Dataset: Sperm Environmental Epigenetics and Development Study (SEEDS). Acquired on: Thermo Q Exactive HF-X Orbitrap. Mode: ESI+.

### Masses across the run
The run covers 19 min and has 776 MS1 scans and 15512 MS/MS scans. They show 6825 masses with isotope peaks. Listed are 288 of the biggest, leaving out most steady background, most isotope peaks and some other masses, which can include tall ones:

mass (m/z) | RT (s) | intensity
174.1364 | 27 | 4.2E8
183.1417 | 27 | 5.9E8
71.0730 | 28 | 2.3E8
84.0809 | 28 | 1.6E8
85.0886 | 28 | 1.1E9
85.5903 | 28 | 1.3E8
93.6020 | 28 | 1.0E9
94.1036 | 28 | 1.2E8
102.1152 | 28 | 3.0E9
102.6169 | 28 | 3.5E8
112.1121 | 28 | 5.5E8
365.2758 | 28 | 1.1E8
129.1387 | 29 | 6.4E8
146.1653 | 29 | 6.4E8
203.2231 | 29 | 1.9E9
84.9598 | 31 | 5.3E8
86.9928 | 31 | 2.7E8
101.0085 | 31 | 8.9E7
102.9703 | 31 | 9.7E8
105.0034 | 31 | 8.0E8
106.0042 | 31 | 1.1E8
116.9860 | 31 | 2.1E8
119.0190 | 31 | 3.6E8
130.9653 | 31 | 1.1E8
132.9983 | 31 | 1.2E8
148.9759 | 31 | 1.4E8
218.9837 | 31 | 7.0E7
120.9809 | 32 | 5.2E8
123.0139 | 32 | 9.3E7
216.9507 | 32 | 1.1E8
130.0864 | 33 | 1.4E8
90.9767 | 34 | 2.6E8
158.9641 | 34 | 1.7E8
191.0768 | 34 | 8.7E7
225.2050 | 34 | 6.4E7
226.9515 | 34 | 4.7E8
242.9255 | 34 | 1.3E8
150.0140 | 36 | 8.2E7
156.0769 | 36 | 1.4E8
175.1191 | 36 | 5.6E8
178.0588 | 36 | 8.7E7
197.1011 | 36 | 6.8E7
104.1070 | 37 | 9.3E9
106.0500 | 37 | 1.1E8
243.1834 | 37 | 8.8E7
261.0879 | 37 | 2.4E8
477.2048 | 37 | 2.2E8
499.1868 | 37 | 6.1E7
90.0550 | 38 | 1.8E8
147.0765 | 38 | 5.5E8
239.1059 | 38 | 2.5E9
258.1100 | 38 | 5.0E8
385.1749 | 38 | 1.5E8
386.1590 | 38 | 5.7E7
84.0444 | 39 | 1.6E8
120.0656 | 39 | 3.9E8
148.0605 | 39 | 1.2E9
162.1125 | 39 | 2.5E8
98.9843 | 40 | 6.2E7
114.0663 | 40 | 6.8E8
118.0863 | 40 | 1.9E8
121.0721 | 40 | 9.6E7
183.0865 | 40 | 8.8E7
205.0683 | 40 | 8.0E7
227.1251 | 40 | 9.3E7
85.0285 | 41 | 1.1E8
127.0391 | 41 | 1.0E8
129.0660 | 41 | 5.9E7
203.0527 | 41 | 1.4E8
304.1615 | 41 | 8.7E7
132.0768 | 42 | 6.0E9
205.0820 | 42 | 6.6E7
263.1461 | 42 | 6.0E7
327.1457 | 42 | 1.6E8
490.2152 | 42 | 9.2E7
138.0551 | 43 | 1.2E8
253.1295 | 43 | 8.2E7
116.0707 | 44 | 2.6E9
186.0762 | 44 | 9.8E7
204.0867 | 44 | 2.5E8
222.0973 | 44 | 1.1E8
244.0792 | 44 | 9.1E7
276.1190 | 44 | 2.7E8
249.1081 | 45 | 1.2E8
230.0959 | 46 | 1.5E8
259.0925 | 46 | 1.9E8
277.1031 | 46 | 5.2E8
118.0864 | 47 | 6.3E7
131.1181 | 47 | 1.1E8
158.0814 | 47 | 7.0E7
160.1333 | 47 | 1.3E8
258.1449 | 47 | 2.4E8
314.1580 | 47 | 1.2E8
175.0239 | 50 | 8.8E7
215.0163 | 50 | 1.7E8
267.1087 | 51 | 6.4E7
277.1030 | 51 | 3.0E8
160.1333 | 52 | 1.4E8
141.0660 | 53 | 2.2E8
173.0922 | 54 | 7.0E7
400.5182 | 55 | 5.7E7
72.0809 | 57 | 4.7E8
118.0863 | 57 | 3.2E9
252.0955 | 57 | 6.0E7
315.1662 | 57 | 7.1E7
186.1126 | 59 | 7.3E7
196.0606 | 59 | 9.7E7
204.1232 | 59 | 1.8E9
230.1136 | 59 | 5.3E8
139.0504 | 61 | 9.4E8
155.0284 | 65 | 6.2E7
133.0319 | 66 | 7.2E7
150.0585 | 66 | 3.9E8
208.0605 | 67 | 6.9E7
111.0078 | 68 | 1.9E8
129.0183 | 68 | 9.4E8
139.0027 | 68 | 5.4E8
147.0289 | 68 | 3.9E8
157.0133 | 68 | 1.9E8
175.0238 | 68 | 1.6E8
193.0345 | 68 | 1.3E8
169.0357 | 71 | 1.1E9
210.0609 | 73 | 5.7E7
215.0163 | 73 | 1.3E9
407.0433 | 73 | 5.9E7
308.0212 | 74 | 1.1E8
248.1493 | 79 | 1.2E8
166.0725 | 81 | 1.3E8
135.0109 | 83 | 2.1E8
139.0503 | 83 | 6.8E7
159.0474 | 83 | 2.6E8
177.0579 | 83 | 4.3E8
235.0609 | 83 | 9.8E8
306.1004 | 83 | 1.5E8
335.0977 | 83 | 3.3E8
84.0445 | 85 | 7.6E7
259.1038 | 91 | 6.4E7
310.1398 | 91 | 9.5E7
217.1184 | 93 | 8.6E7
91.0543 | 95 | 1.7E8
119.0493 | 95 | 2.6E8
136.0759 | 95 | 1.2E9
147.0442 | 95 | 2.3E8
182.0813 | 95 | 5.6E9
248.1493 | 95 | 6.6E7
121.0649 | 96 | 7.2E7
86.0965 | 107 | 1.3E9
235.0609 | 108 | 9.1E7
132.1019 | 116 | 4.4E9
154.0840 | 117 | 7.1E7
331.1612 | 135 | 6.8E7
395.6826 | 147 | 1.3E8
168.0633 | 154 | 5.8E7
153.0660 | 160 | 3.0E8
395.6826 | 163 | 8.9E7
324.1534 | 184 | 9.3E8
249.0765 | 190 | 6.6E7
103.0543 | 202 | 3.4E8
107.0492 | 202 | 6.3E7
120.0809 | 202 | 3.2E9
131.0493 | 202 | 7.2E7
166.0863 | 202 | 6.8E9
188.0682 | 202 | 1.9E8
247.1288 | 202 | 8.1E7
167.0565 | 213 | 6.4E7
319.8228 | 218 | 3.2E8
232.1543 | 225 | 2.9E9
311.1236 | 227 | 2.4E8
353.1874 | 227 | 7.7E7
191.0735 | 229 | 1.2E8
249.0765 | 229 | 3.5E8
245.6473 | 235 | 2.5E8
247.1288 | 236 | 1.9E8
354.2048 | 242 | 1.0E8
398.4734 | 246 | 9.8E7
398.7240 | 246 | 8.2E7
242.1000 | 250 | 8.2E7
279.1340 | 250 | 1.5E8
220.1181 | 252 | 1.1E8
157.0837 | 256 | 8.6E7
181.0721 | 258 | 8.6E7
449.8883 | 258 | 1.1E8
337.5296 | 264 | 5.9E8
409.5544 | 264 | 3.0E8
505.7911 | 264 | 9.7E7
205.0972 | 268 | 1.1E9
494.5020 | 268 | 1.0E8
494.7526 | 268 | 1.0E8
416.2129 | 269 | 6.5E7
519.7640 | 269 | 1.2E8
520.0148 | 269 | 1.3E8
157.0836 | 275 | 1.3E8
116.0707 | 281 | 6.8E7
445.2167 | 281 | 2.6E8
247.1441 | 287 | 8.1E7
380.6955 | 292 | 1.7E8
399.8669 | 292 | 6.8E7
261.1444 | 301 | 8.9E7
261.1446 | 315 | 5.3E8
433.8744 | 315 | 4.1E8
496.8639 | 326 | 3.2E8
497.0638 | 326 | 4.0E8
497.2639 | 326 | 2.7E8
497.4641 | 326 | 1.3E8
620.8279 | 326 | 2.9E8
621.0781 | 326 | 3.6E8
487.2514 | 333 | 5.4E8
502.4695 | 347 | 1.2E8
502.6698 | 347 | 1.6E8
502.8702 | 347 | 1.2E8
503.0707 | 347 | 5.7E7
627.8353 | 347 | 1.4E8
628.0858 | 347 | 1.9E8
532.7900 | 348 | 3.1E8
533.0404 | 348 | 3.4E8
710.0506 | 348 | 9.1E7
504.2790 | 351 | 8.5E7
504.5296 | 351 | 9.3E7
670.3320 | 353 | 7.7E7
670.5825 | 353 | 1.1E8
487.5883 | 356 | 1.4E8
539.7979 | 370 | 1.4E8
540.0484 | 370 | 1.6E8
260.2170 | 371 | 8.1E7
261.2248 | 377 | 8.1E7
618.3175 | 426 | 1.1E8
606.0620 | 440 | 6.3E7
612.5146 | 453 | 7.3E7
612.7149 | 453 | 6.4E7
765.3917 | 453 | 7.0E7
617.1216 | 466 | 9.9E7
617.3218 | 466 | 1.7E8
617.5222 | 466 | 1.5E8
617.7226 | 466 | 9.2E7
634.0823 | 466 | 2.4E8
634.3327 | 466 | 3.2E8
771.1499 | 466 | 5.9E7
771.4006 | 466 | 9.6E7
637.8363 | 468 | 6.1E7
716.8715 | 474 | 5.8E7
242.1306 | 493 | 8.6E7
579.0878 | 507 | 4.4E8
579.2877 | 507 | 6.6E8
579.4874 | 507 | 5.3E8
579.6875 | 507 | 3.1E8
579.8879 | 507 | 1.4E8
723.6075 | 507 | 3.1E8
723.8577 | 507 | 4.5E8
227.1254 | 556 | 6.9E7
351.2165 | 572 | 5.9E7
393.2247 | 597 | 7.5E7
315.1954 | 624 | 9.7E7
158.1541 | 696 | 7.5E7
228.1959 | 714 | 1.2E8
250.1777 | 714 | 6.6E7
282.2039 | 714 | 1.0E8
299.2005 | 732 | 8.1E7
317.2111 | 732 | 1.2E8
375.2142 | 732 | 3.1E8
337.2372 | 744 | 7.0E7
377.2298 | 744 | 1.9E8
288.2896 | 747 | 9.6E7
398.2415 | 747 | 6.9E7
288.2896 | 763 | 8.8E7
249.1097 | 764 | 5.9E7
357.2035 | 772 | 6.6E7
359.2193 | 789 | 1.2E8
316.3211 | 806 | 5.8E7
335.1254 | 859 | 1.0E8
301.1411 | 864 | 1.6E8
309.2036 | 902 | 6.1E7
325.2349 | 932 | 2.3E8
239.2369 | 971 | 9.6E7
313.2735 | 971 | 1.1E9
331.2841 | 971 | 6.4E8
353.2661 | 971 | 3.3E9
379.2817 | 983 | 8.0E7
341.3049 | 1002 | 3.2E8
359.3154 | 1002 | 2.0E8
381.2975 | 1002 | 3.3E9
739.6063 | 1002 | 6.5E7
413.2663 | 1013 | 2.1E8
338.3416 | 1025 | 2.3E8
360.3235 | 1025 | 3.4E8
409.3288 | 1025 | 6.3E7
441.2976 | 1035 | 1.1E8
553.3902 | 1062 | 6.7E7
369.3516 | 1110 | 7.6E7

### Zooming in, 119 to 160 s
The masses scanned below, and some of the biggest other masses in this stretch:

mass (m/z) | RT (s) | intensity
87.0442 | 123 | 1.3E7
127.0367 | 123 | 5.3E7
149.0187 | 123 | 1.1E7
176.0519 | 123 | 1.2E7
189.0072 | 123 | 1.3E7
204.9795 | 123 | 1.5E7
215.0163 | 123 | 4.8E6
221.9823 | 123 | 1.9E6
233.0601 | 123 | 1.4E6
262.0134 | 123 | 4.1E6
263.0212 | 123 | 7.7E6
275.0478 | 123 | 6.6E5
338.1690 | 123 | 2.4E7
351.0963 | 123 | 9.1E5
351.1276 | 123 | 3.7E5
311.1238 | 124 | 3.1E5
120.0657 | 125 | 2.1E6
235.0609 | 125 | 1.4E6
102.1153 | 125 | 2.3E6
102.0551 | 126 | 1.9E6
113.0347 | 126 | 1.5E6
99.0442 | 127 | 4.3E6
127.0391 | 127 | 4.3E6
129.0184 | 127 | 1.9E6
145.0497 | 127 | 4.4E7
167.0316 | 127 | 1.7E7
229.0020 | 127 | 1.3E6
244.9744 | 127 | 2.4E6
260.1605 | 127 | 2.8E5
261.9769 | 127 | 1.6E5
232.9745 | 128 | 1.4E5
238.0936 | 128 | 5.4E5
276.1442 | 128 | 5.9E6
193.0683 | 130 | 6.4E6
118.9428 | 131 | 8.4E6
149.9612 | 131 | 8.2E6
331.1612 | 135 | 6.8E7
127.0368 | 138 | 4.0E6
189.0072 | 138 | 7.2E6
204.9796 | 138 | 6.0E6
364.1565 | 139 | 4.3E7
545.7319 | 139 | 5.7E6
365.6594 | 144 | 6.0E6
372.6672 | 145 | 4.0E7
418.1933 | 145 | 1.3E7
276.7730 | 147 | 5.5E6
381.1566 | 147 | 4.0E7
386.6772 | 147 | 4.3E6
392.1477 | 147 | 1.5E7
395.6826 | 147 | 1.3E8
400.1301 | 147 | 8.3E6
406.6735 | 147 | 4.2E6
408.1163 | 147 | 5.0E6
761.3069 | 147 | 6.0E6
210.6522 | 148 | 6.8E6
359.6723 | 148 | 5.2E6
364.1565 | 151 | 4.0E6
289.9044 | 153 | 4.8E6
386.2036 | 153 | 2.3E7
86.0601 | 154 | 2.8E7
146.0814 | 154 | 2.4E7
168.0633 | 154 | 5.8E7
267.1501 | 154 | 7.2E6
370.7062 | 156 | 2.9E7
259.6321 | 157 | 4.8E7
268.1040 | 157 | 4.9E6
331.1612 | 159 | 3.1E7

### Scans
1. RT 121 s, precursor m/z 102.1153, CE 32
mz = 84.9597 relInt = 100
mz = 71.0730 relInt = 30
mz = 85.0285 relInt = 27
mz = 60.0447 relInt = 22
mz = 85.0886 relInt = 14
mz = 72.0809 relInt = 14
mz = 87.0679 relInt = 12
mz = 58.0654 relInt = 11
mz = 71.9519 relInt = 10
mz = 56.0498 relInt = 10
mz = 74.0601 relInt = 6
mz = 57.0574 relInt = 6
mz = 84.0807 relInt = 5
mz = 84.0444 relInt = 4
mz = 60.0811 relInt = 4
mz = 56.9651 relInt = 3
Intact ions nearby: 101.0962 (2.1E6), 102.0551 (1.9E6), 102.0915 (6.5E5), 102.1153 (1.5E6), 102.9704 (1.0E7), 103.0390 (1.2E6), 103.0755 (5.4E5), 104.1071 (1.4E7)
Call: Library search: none. No confident formula. Small ions: 72.0809 C4H10N+, 58.0654 C3H8N+. The spectrum may be mixed.

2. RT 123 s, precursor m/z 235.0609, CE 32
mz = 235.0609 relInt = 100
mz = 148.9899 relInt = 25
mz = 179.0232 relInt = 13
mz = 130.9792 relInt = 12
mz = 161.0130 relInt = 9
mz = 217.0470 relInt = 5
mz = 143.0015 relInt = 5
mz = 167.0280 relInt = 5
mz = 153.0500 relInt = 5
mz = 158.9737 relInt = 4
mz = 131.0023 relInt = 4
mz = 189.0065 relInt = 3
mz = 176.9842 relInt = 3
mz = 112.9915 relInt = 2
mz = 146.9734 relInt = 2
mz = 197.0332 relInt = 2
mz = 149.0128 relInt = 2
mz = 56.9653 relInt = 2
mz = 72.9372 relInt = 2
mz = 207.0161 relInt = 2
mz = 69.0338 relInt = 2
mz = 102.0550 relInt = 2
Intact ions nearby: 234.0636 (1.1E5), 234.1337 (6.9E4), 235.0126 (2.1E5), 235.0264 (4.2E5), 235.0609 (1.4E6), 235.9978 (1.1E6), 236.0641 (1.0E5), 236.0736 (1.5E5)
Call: Reads as iron adduct ion (FeC6H17N3O3+). Estimated probability 0.81.

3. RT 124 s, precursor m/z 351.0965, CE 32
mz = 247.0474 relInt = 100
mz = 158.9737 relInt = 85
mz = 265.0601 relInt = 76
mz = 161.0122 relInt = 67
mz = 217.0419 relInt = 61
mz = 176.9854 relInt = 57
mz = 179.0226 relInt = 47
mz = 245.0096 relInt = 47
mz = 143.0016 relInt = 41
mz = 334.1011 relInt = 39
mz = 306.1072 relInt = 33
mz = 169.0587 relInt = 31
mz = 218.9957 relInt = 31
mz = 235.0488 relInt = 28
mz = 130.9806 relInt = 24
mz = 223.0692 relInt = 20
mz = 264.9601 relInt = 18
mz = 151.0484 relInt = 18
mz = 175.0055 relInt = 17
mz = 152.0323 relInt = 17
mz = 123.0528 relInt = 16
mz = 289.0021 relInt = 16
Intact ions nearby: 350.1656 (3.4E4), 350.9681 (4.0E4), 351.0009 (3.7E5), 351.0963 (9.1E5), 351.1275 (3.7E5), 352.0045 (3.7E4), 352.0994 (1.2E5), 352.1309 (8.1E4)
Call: Reads as calcium adduct ion (CaC12H23O9+). A better scan would help confirm this. Estimated probability 0.78.

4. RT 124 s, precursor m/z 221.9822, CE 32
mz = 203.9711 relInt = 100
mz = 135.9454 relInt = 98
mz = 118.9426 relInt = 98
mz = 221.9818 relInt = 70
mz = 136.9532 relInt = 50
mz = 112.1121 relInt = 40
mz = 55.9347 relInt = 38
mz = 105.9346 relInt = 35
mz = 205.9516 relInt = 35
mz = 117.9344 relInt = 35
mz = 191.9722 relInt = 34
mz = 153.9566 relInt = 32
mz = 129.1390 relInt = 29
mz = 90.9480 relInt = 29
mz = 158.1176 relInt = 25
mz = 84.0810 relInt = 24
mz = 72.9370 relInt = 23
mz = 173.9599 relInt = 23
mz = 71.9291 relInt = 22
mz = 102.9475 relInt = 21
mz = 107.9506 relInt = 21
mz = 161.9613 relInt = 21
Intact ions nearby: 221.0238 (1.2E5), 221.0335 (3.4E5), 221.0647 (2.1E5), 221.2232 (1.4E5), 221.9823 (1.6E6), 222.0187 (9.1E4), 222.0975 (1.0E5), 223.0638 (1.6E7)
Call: Reads as inorganic or metal-containing ion. Estimated probability 0.80.

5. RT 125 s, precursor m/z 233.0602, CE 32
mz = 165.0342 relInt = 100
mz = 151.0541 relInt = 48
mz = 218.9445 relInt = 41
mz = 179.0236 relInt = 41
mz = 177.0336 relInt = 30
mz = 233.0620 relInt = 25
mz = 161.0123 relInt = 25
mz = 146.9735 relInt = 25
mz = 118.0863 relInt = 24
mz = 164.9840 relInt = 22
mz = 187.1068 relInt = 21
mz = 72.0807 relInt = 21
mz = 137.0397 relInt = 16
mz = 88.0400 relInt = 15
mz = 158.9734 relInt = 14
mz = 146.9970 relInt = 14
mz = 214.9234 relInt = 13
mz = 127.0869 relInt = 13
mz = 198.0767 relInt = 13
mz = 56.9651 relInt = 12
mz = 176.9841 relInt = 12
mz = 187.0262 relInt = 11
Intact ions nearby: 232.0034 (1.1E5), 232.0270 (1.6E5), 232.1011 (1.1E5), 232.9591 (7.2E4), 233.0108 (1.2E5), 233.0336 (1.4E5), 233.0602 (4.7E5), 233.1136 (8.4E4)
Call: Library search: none. No confident formula. Small ions: 127.0869 C6H11N2O+, 118.0863 C5H12NO2+, 72.0807 C4H10N+.

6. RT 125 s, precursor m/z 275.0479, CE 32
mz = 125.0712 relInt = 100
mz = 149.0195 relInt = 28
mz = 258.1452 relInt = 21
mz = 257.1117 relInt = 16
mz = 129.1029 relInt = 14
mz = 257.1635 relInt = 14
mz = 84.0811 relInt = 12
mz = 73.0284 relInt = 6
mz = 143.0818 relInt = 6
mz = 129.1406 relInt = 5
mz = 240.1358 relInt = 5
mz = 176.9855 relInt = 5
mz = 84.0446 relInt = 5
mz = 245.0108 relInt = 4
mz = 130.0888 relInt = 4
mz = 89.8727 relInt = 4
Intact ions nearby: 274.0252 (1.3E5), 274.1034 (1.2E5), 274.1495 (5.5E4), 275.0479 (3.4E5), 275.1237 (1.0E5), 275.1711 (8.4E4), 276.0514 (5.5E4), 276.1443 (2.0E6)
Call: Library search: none. No confident formula. Small ions: 84.0446 C4H6NO+, 73.0284 C3H5O2+.

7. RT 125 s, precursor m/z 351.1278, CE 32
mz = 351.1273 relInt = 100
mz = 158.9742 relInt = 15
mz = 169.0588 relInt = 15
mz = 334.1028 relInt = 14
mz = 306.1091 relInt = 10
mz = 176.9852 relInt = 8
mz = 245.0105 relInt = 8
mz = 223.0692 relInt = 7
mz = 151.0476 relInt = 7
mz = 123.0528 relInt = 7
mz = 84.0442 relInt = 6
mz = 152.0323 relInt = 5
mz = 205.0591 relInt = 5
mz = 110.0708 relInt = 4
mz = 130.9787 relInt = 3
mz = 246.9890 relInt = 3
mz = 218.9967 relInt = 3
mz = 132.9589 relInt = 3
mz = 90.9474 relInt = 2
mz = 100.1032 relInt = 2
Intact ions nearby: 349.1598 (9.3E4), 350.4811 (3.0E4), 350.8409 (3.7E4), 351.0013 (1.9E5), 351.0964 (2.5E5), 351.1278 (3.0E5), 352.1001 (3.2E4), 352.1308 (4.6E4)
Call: Ion formula probably C13H20N4NaO6+. A better scan would help confirm this. The spectrum may be mixed.

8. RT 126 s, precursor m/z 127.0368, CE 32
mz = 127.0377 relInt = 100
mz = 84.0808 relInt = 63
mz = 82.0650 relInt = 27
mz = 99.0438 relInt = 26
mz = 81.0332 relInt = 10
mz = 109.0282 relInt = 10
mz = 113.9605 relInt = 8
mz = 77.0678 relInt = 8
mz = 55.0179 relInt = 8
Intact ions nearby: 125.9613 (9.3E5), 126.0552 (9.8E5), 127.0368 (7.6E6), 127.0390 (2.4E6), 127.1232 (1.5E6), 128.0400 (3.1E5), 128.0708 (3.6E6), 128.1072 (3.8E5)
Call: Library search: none. No confident formula. Small ions: 99.0438 C5H7O2+, 81.0332 C5H5O+, 55.0179 C3H3O+.

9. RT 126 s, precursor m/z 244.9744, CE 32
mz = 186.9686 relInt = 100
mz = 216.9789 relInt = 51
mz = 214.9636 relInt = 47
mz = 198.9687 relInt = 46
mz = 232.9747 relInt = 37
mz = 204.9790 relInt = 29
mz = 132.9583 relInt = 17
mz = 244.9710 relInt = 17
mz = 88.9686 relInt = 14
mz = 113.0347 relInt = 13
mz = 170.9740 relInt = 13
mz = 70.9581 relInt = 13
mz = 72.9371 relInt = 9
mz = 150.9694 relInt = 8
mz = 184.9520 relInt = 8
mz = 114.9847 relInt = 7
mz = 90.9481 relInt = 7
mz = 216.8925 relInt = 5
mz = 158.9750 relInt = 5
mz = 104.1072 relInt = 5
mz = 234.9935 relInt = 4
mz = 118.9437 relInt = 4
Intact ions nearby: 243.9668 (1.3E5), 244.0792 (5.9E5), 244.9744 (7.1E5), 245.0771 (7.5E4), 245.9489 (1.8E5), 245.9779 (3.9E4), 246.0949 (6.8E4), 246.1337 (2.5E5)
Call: Reads as inorganic or metal-containing ion. Estimated probability 0.65.

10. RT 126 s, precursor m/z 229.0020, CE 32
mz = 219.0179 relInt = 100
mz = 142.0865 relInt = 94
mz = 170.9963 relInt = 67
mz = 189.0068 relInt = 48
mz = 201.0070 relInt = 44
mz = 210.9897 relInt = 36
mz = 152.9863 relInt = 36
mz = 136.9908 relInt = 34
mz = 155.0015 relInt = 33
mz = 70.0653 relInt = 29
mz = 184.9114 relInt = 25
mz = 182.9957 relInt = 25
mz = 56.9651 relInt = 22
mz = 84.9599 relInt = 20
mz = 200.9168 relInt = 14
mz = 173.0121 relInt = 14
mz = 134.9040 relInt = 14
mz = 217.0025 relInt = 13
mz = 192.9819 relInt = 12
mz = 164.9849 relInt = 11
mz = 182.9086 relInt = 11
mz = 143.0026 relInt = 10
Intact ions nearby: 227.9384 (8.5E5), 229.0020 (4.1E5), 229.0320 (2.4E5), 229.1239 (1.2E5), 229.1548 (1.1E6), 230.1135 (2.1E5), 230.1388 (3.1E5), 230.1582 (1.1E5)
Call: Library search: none. No confident formula. Neutral losses: CO to 201.0070, C2H2O3 to 155.0015. The spectrum may be mixed.

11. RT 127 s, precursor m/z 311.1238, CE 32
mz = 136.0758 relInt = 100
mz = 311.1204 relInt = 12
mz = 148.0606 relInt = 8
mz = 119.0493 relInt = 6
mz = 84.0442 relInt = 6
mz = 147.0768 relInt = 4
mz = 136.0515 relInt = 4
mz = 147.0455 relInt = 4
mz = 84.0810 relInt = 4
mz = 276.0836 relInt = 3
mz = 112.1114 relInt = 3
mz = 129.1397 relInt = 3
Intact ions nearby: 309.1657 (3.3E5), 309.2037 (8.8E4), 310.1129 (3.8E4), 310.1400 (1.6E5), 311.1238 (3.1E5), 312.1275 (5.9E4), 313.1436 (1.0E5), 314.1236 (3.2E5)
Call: Likely tyrosylglutamic acid, NC(Cc1ccc(O)cc1)C(=O)NC(CCC(=O)O)C(=O)O or a close isomer (C14H18N2O6, [M+H]+). Estimated probability 0.74. Likely class: Carboxylic acids and derivatives.
Annotated peaks: 311.1204: C14H19N2O6+ precursor; 148.0606: C5H10NO4+; 147.0768: C5H11N2O3+; 136.0758: C8H10NO+; 119.0493: C8H7O+; 84.0442: C4H6NO+

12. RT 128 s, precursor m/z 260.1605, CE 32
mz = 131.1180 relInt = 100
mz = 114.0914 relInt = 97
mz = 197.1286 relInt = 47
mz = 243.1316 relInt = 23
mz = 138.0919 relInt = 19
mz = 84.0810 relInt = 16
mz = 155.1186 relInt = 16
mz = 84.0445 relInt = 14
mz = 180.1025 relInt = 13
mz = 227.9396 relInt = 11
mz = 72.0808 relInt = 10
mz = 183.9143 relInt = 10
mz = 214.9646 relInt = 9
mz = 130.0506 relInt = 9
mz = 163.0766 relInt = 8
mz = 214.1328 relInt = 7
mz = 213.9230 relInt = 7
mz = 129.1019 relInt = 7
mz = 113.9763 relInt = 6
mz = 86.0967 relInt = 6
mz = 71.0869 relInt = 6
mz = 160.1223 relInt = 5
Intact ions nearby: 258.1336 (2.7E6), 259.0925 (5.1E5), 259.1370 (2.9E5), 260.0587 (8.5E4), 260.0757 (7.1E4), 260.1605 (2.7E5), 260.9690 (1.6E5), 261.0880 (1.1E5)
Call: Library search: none. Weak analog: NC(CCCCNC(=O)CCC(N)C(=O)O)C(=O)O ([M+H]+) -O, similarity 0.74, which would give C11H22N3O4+. Formula candidates: C11H22N3O4+, score 0.97. If right, neutral C11H21N3O4, [M+H]+. If C11H22N3O4+: assigned product ions: 197.1286 C10H17N2O2+, 180.1025 C10H14NO2+, 155.1186 C8H15N2O+, 138.0919 C8H12NO+, 131.1180 C6H15N2O+, 130.0506 C5H8NO3+, 129.1019 C6H13N2O+, 114.0914 C6H12NO+, 86.0967 C5H12N+, 84.0810 C5H10N+, 84.0445 C4H6NO+, 72.0808 C4H10N+. Neutral losses: C5H7NO3 to 131.1180. The spectrum may be mixed.

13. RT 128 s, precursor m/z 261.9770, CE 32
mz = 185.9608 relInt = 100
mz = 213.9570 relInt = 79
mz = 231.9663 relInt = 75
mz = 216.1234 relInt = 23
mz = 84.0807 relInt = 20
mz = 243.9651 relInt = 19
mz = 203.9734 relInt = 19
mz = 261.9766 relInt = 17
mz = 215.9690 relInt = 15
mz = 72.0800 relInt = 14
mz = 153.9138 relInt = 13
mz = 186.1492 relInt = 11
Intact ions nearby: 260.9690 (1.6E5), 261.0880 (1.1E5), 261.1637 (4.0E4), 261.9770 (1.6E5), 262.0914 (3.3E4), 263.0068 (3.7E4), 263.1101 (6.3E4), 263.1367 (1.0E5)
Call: Reads as inorganic or metal-containing ion. Estimated probability 0.65.

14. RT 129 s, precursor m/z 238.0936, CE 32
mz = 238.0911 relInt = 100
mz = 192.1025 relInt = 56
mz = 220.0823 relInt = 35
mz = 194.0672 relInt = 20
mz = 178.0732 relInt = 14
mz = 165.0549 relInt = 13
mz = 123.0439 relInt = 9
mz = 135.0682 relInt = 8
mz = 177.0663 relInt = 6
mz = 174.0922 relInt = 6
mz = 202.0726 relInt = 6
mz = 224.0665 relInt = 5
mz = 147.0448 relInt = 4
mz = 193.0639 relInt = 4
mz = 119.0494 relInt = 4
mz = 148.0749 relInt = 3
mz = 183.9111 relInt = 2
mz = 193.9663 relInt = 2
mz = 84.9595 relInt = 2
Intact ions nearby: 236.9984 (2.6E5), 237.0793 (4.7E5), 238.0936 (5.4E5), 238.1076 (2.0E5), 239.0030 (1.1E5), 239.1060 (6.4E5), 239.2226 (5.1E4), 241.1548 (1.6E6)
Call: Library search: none. No confident formula. Neutral losses: H2O to 220.0823, 2 H2O to 202.0726, C2H4O2 to 178.0732.

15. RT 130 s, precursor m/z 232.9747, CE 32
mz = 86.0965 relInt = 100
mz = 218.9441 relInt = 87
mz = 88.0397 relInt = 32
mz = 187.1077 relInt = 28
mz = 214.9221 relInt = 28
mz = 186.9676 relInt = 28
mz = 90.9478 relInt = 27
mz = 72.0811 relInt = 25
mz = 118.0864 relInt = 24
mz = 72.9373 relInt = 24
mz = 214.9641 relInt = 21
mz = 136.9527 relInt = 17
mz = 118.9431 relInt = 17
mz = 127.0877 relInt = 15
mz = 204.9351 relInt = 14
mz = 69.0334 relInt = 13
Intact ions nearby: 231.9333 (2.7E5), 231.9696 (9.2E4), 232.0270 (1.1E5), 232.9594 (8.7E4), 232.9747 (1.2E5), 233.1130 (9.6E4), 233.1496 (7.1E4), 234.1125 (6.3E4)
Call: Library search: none. No confident formula. The spectrum may be mixed.

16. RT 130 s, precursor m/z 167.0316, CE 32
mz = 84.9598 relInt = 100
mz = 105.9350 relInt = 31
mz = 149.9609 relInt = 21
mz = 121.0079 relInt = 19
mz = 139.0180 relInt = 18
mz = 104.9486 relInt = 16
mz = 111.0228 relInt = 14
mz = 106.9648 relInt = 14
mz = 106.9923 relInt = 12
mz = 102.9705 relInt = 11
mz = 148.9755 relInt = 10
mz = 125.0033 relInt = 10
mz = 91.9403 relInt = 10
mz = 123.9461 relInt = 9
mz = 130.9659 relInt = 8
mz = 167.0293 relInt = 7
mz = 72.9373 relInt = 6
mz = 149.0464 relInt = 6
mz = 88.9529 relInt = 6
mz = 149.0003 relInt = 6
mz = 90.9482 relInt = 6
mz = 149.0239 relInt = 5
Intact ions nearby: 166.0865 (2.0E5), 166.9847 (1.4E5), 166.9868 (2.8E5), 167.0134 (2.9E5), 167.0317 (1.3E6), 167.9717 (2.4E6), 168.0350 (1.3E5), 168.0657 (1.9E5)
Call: Reads as inorganic or metal-containing ion. Estimated probability 0.80.

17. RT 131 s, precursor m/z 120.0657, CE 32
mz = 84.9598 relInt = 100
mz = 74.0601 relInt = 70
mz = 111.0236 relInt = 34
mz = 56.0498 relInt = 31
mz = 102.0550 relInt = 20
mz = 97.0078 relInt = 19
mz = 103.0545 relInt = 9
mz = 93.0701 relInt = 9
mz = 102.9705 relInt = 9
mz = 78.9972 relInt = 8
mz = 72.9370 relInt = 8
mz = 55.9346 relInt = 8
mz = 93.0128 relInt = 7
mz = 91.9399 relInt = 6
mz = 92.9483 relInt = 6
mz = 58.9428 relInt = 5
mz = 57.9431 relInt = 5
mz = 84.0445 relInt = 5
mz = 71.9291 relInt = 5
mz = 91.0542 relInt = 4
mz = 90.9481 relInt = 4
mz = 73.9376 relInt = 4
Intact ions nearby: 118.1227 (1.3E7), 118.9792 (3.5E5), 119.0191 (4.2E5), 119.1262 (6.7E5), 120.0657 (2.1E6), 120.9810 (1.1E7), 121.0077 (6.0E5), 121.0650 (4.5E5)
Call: Tentatively threonine, CC(O)C(N)C(=O)O (C4H9NO3, [M+H]+).

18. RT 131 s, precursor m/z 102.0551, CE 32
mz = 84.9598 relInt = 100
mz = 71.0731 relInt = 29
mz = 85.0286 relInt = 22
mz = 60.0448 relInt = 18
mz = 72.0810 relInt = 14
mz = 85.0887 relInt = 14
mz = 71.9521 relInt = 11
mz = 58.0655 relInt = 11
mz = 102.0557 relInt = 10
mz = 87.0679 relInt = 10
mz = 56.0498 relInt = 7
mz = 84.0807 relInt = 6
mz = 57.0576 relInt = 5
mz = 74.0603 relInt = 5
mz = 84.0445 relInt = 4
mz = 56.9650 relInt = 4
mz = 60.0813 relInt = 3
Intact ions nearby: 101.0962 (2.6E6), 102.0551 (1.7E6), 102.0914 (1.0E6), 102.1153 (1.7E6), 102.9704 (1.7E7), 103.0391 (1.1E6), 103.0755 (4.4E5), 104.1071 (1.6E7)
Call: C4H8NO2+; most likely C4H7NO2 as [M+H]+. No structure assigned. Some main peaks are unassigned, so the spectrum may be mixed. The spectrum may be mixed.

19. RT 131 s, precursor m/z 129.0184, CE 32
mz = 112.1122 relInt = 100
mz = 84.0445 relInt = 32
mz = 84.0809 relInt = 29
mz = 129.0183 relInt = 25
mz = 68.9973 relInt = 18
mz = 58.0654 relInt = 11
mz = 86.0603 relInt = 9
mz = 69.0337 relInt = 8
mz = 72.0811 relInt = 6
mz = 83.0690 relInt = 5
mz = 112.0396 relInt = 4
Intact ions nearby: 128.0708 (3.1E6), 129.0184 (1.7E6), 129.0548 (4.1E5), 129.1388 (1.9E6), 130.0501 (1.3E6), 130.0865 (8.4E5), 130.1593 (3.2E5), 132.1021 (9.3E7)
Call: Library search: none. No confident formula. Small ions: 69.0337 C4H5O+. The spectrum may be mixed.

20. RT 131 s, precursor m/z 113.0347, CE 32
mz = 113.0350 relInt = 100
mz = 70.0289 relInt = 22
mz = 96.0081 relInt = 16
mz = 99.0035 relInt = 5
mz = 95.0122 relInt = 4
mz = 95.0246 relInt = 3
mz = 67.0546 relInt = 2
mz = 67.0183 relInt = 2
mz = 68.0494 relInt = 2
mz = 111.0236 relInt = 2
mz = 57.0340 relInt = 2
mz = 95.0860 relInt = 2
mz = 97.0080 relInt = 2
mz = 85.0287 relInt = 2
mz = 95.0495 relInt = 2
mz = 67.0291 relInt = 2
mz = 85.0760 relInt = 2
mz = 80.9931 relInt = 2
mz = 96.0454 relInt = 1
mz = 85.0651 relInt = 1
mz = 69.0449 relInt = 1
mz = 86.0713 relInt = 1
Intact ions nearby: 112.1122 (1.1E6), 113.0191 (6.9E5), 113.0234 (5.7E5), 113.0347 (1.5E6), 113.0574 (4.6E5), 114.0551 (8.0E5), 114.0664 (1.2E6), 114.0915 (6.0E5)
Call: Tentatively Uracil, O=c1cc[nH]c(=O)[nH]1 (C4H4N2O2, [M+H]+). Estimated probability 0.67. The spectrum may be mixed.
Annotated peaks: 113.0350: C4H5N2O2+ precursor; 96.0081: C4H2NO2+ loss of NH3; 95.0246: C4H3N2O+ loss of H2O; 70.0289: C3H4NO+ loss of HNCO; 69.0449: C3H5N2+ loss of CO2; 67.0291: C3H3N2+ loss of CH2O2; 57.0340: C3H5O+ loss of CN2O
Structure candidates for C4H4N2O2 [M+H]+, most likely first: Uracil, O=c1cc[nH]c(=O)[nH]1 0.67; not listed 0.33

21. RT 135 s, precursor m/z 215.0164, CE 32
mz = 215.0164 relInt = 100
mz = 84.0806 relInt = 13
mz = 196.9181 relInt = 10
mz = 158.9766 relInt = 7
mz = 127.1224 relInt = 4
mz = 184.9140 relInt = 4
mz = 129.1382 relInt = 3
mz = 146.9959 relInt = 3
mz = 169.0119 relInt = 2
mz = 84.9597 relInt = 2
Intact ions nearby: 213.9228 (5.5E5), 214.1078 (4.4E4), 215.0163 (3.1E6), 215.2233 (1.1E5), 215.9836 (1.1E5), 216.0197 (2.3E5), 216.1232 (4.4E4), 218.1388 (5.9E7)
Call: Reads as inorganic or metal-containing ion. A better scan would help confirm this. Estimated probability 0.78.

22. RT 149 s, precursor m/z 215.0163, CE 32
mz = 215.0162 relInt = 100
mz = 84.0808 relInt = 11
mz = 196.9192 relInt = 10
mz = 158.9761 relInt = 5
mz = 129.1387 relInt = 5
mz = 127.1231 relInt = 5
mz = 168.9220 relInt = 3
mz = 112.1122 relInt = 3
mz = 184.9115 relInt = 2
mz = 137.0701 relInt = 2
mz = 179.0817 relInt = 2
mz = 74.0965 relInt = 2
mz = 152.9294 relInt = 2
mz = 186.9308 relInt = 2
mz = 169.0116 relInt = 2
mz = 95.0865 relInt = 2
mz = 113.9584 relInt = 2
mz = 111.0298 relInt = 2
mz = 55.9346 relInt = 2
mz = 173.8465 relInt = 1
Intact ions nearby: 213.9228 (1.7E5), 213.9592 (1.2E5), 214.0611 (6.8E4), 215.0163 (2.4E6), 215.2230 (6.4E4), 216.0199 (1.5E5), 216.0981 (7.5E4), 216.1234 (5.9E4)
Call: Reads as inorganic or metal-containing ion. A better scan would help confirm this. Estimated probability 0.78.

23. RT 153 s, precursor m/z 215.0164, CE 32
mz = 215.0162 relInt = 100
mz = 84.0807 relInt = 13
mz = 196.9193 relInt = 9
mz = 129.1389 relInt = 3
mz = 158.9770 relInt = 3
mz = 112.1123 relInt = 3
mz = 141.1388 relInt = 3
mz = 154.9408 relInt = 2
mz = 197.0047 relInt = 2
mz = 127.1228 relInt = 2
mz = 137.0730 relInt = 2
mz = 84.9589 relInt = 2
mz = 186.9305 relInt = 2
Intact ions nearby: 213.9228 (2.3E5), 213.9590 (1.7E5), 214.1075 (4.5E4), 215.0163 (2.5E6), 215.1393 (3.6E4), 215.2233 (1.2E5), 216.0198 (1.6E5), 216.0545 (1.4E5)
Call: Reads as inorganic or metal-containing ion. A better scan would help confirm this. Estimated probability 0.78.

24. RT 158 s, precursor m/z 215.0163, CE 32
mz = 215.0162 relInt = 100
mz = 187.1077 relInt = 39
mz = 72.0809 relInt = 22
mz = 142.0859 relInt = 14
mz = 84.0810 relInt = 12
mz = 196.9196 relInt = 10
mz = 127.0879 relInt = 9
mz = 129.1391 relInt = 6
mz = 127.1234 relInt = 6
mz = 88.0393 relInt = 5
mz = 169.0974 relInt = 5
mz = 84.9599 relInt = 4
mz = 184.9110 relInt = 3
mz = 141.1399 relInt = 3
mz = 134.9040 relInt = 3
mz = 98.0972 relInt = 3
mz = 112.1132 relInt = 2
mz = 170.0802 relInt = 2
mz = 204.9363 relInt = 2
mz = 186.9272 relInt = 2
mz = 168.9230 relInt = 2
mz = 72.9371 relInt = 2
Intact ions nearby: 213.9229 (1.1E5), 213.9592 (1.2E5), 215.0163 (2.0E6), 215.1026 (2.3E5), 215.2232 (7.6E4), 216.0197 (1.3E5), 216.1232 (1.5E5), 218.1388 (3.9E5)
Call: Reads as inorganic or metal-containing ion. A better scan would help confirm this. Estimated probability 0.78.

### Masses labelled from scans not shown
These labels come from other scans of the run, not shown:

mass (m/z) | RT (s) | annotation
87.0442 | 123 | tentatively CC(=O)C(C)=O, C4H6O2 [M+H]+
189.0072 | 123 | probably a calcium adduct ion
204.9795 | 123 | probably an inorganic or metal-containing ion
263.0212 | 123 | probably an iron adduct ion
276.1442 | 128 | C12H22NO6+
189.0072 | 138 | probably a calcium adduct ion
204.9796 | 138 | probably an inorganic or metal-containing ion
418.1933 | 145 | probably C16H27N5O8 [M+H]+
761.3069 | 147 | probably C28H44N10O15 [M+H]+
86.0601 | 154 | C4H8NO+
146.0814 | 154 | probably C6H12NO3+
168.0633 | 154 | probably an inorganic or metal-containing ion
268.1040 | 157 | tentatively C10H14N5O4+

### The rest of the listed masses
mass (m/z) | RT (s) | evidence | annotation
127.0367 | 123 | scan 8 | unassigned
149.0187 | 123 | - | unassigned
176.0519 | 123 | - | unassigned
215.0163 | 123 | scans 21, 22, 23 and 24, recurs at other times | probably an inorganic or metal-containing ion (perhaps background, or a peak's tail)
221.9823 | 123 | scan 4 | probably an inorganic or metal-containing ion
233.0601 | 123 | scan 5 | unassigned
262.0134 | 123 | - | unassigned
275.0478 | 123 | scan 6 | unassigned
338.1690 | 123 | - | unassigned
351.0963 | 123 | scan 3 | probably a calcium adduct ion
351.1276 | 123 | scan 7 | tentatively C13H20N4NaO6+ (the spectrum may be mixed)
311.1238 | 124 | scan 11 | likely tyrosylglutamic acid or an isomer, C14H18N2O6 [M+H]+
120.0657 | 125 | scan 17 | tentatively threonine, C4H9NO3 [M+H]+
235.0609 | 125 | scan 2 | probably an iron adduct ion
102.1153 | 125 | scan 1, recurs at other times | unassigned (perhaps background, or a peak's tail)
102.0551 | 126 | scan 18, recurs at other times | probably C4H7NO2 [M+H]+ (the spectrum may be mixed) (perhaps background, or a peak's tail)
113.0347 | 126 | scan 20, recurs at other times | tentatively Uracil, C4H4N2O2 [M+H]+ (the spectrum may be mixed) (perhaps background, or a peak's tail)
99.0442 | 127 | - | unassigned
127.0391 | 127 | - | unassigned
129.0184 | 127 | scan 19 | unassigned
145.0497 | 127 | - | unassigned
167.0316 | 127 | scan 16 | probably an inorganic or metal-containing ion
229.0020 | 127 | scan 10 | unassigned
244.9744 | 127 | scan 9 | probably an inorganic or metal-containing ion
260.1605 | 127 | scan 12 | unassigned
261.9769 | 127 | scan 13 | probably an inorganic or metal-containing ion
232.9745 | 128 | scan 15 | unassigned
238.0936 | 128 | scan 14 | unassigned
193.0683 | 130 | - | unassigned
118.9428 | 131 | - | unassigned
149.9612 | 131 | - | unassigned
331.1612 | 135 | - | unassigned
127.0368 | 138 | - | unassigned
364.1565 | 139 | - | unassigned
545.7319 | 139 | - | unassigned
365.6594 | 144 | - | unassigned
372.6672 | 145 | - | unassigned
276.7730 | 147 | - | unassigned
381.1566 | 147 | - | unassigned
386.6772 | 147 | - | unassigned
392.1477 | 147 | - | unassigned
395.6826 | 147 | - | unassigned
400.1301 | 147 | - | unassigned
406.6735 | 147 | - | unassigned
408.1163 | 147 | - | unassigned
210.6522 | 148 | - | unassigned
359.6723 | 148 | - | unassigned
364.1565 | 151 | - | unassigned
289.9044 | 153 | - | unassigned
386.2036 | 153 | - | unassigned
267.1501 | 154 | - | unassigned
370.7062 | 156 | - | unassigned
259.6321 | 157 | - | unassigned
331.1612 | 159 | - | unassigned